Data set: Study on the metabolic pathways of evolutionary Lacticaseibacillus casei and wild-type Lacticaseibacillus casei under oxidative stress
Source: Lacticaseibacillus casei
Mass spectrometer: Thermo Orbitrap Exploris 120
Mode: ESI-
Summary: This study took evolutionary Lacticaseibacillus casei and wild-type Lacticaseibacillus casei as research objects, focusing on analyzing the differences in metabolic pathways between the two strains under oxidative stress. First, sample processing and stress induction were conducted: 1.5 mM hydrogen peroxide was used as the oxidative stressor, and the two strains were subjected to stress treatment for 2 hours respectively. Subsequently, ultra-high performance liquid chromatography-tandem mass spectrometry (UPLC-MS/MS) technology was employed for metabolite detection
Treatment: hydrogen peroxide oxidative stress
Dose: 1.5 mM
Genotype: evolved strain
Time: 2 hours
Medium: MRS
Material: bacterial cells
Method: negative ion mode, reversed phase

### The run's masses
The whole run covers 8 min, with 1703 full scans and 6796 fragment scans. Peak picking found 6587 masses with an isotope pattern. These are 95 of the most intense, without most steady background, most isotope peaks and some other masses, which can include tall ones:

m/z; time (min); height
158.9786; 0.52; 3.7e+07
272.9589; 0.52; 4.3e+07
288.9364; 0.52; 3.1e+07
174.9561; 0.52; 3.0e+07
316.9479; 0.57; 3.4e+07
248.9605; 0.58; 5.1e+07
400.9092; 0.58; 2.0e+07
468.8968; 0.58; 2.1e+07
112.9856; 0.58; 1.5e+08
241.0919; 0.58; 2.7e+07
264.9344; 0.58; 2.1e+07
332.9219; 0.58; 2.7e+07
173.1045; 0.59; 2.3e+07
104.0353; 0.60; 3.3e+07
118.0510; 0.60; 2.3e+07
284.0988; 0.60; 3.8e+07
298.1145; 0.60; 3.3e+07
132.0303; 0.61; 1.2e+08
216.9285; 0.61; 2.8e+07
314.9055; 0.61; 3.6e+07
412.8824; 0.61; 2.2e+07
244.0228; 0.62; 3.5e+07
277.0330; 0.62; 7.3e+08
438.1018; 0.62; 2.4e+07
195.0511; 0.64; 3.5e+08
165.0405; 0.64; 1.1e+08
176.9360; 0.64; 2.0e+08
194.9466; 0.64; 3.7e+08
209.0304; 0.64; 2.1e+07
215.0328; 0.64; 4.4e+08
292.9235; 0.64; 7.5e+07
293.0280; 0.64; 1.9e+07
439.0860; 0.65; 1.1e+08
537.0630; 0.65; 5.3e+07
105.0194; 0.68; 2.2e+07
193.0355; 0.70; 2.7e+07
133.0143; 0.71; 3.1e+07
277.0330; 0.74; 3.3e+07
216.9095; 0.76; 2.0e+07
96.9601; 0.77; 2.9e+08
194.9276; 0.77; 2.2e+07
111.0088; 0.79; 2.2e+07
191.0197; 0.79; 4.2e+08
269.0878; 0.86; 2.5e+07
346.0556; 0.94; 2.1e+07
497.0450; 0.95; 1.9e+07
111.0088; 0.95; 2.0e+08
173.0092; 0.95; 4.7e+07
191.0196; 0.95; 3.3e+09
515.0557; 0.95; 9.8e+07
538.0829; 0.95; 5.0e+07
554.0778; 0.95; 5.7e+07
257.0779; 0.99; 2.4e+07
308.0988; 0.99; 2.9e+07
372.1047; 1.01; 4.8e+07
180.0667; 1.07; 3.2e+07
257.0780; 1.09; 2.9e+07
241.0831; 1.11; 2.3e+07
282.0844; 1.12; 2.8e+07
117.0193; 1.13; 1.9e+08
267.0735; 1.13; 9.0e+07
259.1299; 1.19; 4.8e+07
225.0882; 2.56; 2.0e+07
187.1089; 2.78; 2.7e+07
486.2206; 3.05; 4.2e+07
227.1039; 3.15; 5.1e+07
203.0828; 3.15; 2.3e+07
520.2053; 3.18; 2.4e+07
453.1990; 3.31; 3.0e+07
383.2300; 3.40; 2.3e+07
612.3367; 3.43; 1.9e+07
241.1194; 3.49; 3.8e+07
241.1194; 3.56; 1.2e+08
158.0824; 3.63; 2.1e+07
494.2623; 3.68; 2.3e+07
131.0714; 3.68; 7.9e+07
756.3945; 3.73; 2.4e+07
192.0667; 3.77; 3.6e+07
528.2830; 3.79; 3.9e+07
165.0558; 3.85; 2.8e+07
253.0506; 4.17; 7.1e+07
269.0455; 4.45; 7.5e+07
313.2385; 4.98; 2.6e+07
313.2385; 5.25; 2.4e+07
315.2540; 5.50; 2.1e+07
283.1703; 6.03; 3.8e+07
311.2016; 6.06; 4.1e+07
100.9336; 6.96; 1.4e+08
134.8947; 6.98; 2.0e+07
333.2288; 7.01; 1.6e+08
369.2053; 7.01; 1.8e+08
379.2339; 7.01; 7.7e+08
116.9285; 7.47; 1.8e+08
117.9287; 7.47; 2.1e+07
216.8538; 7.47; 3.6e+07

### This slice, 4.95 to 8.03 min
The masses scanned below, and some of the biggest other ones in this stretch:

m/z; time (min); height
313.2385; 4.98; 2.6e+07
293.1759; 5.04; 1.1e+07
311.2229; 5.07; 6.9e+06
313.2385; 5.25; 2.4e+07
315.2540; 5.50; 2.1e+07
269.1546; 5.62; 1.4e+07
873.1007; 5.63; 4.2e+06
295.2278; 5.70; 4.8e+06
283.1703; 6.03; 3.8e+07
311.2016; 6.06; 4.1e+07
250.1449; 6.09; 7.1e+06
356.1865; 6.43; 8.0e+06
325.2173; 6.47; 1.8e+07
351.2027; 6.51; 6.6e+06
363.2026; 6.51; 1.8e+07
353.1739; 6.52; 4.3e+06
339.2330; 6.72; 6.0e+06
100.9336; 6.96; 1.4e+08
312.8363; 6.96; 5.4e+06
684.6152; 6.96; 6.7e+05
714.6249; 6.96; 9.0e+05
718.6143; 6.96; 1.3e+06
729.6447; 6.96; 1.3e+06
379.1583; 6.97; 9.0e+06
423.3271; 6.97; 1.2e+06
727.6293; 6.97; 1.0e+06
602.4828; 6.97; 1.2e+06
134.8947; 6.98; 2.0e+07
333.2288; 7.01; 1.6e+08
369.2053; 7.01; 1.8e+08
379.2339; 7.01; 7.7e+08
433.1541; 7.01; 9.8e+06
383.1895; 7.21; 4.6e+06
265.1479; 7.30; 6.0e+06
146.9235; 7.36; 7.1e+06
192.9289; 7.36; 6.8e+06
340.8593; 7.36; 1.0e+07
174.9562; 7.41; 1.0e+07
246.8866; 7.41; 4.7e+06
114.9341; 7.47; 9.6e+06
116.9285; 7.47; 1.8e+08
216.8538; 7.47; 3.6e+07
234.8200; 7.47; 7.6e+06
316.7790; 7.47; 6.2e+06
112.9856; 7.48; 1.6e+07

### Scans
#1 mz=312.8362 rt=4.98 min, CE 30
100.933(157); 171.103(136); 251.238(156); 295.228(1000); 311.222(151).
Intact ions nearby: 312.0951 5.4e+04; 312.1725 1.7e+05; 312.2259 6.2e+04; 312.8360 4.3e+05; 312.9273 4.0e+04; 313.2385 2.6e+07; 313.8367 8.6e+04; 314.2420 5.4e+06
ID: Reads as inorganic or metal-containing ion. A better scan would help confirm this. The spectrum may be mixed.

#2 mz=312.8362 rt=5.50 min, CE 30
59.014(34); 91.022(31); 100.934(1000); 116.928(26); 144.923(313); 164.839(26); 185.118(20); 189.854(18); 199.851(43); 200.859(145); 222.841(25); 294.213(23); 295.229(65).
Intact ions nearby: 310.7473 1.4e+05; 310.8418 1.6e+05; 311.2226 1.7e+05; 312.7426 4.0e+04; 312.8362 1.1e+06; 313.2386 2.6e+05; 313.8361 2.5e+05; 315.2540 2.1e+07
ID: Reads as inorganic or metal-containing ion.

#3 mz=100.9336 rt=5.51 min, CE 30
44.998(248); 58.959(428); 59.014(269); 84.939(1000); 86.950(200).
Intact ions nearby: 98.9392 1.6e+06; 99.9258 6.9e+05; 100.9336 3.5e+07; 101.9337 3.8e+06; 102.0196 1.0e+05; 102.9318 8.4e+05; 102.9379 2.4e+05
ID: Reads as inorganic or metal-containing ion.

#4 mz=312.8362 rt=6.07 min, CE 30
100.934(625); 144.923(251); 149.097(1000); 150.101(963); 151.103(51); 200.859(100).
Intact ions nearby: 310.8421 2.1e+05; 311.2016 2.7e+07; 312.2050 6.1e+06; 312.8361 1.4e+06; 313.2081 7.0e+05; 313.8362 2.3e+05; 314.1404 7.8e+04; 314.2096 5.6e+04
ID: Reads as inorganic or metal-containing ion. A better scan would help confirm this. The spectrum may be mixed.

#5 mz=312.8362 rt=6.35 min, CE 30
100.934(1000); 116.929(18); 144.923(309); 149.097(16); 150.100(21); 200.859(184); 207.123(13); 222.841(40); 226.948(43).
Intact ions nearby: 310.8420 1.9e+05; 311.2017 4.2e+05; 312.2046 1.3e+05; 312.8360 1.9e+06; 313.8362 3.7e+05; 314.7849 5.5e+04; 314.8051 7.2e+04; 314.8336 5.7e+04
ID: Reads as inorganic or metal-containing ion.

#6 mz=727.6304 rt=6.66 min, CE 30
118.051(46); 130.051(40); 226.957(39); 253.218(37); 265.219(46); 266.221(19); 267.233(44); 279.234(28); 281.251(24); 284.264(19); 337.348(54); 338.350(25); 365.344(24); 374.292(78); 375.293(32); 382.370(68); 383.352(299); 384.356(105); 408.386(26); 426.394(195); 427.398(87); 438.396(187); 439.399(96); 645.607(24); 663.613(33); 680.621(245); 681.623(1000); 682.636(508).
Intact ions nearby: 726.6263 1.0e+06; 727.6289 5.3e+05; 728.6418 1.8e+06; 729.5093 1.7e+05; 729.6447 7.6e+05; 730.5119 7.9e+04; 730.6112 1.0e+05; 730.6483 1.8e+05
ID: The ion is C43H84NO7-. Likely class: Sphingolipids. The selected precursor is its M+1 isotope peak.

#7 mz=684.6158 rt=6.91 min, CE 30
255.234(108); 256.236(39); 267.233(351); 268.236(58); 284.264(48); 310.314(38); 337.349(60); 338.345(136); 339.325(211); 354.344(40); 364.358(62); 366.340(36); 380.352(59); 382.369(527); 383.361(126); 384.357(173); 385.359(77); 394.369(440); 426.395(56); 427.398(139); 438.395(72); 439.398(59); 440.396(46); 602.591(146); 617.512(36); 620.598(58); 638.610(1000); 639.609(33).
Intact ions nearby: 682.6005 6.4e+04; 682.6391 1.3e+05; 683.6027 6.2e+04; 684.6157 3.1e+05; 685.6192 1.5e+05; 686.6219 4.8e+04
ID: The ion is C41H82NO6-. Likely class: Sphingolipids.
Fragment ions: 638.610 C40H80NO4- loss of CH2O2; 620.598 C40H78NO3- loss of CH2O2 + H2O; 438.395 C27H52NO3-; 426.395 C26H52NO3-; 394.369 C25H48NO2-; 382.369 C24H48NO2-; 364.358 C24H46NO-; 267.233 C17H31O2-; 255.234 C16H31O2-

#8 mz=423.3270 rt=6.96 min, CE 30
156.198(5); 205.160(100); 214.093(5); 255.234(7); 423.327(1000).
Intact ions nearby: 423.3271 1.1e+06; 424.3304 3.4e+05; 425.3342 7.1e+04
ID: C29H43O2-; most likely C29H44O2 as [M-H]-. No structure assigned. Likely class: Benzene and substituted derivatives.
Fragment ions: 423.327 C29H43O2- precursor; 255.234 C16H31O2-; 205.160 C14H21O-
Possible structures for C29H44O2 [M-H]- (probability): 0.10 CC(C)(C)c1cc(Cc2cc(C(C)(C)C)cc(C(C)(C)C)c2O)c(O)c(C(C)(C)C)c1; 0.05 Antioxidant 702, CC(C)(C)c1cc(Cc2cc(C(C)(C)C)c(O)c(C(C)(C)C)c2)cc(C(C)(C)C)c1O; 0.04 CC(C)(C)CC(C)(C)c1ccc(O)c(Cc2cc(C(C)(C)CC(C)(C)C)ccc2O)c1; 0.81 other

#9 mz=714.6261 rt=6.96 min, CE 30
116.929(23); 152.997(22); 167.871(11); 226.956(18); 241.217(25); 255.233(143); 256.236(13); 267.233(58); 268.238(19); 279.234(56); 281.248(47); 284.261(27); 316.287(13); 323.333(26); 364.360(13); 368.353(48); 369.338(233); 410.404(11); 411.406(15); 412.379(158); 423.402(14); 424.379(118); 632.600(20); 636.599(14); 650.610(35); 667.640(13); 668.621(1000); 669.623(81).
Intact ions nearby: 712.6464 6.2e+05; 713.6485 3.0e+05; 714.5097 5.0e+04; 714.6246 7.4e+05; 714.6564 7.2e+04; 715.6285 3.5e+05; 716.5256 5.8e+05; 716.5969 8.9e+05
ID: The ion is C42H84NO7-. Likely class: Sphingolipids.
Fragment ions: 668.621 C41H82NO5- loss of CH2O2; 424.379 C26H50NO3-; 412.379 C25H50NO3-; 369.338 C23H45O3-; 368.353 C23H46NO2-; 281.248 C18H33O2-; 267.233 C17H31O2-; 255.233 C16H31O2-

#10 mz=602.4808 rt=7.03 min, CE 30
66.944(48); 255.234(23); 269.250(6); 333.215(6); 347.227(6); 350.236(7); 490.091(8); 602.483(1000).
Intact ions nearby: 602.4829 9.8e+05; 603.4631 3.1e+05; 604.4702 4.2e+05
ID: Tentative composition C34H68NO5S-.

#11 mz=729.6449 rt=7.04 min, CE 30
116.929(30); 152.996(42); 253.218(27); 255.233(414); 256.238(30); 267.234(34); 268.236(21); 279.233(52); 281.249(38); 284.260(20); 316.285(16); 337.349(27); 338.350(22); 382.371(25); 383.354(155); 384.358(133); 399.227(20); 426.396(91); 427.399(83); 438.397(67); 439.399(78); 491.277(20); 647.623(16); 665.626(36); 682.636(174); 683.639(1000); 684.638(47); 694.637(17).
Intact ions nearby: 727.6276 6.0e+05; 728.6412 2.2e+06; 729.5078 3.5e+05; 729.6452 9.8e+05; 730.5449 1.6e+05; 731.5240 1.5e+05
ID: Tentative composition C43H86NO7-. The selected precursor is its M+1 isotope peak.

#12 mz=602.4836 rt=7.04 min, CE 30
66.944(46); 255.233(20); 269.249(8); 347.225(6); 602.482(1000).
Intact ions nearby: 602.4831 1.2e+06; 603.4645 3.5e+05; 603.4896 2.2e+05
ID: Tentative composition C34H68NO5S-.

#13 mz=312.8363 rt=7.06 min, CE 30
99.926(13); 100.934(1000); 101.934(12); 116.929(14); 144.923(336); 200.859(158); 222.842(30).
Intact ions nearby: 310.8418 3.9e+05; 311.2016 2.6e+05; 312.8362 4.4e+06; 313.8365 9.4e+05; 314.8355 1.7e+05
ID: Reads as inorganic or metal-containing ion.

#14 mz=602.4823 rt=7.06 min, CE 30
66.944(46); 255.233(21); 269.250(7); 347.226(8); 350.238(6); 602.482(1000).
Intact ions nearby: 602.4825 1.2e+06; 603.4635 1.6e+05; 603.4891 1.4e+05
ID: Tentative composition C34H68NO5S-.

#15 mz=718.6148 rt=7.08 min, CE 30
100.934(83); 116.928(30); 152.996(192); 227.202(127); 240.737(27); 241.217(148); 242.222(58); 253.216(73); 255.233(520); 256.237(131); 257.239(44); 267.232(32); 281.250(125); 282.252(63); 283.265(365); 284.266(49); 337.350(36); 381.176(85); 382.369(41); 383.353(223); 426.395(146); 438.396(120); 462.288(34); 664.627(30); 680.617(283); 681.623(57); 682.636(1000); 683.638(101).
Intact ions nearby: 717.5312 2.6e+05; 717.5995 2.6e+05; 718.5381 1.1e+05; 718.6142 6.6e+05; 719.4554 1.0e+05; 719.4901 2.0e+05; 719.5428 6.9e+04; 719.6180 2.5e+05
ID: C42H85ClNO5-; most likely C42H85NO5 as [M+Cl]-. No structure assigned.
Fragment ions: 682.636 C42H84NO5- loss of HCl; 426.395 C26H52NO3-; 383.353 C24H47O3-; 382.369 C24H48NO2-; 283.265 C18H35O2-; 281.250 C18H33O2-; 255.233 C16H31O2-; 253.216 C16H29O2-; 241.217 C15H29O2-; 227.202 C14H27O2-; 152.996 C4H6ClO4-

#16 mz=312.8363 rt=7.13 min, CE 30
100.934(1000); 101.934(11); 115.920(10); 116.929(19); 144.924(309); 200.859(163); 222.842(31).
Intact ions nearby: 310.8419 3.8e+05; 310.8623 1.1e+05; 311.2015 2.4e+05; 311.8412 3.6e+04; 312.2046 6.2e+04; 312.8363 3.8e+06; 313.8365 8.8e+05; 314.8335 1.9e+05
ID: Reads as inorganic or metal-containing ion.

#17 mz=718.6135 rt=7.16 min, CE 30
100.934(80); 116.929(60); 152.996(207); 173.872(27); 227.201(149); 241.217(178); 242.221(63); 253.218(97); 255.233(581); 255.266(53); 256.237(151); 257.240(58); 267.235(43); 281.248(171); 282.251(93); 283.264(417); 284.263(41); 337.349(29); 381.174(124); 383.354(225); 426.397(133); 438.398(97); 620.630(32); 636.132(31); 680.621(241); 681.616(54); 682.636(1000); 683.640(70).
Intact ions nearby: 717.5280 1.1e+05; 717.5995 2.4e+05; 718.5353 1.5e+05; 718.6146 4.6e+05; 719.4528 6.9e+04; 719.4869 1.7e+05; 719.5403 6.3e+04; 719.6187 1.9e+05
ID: C42H85ClNO5-; most likely C42H85NO5 as [M+Cl]-. No structure assigned.
Fragment ions: 682.636 C42H84NO5- loss of HCl; 426.397 C26H52NO3-; 383.354 C24H47O3-; 283.264 C18H35O2-; 281.248 C18H33O2-; 255.233 C16H31O2-; 241.217 C15H29O2-; 227.201 C14H27O2-; 152.996 C4H6ClO4-

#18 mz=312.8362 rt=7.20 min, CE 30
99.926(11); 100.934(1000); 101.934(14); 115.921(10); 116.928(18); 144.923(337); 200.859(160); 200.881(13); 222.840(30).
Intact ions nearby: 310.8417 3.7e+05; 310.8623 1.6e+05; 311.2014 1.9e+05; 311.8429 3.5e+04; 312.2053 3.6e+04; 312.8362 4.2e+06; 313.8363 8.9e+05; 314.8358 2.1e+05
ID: Reads as inorganic or metal-containing ion.

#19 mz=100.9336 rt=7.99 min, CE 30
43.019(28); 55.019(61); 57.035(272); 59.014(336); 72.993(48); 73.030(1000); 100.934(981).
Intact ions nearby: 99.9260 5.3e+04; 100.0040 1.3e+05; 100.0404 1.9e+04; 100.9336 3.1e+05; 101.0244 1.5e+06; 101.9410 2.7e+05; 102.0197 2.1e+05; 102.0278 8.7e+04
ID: Formula: undetermined. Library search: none. The spectrum may be mixed.

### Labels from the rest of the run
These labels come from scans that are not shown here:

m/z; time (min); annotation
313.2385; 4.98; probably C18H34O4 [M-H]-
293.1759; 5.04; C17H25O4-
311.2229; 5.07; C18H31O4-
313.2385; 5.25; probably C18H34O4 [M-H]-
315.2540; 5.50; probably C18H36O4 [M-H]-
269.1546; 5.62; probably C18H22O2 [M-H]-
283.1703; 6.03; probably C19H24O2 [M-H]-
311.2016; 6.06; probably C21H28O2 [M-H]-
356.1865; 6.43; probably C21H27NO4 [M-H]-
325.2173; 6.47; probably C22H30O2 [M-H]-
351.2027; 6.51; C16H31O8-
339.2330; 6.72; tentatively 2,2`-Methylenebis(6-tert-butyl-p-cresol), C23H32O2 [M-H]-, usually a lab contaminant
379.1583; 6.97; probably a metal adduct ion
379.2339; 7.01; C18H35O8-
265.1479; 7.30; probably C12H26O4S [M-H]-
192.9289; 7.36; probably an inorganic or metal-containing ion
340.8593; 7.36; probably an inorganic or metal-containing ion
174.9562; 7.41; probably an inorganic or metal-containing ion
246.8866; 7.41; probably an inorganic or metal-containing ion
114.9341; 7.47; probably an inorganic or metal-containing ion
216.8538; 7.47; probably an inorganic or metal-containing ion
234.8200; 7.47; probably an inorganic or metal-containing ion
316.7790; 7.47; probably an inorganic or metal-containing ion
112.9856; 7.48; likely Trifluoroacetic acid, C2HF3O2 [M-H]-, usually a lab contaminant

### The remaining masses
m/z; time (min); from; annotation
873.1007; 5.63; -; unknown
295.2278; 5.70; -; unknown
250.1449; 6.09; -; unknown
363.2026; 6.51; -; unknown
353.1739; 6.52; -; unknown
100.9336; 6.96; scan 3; probably an inorganic or metal-containing ion
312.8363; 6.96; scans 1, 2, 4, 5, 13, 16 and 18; probably an inorganic or metal-containing ion
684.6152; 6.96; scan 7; C41H82NO6-
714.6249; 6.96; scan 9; C42H84NO7-
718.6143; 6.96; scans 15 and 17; probably C42H85NO5 [M+Cl]-
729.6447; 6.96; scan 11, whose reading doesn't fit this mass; unknown
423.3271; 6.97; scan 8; probably C29H44O2 [M-H]-
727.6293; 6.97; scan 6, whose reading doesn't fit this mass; unknown
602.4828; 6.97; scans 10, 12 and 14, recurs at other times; tentatively C34H68NO5S- (perhaps background, or a peak's tail)
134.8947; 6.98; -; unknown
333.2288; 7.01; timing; probably [M-H]- of the molecule that gives 379.2339 (C17H34O6)
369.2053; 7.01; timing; probably [M+Cl]- of the molecule that gives 379.2339 (C17H34O6)
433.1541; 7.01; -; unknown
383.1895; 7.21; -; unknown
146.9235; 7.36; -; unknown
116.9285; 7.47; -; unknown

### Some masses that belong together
- At 7.01 min, 3 masses probably come from one molecule, C17H34O6: 379.2339 [M+HCOO]-, 333.2288 [M-H]- and 369.2053 [M+Cl]-.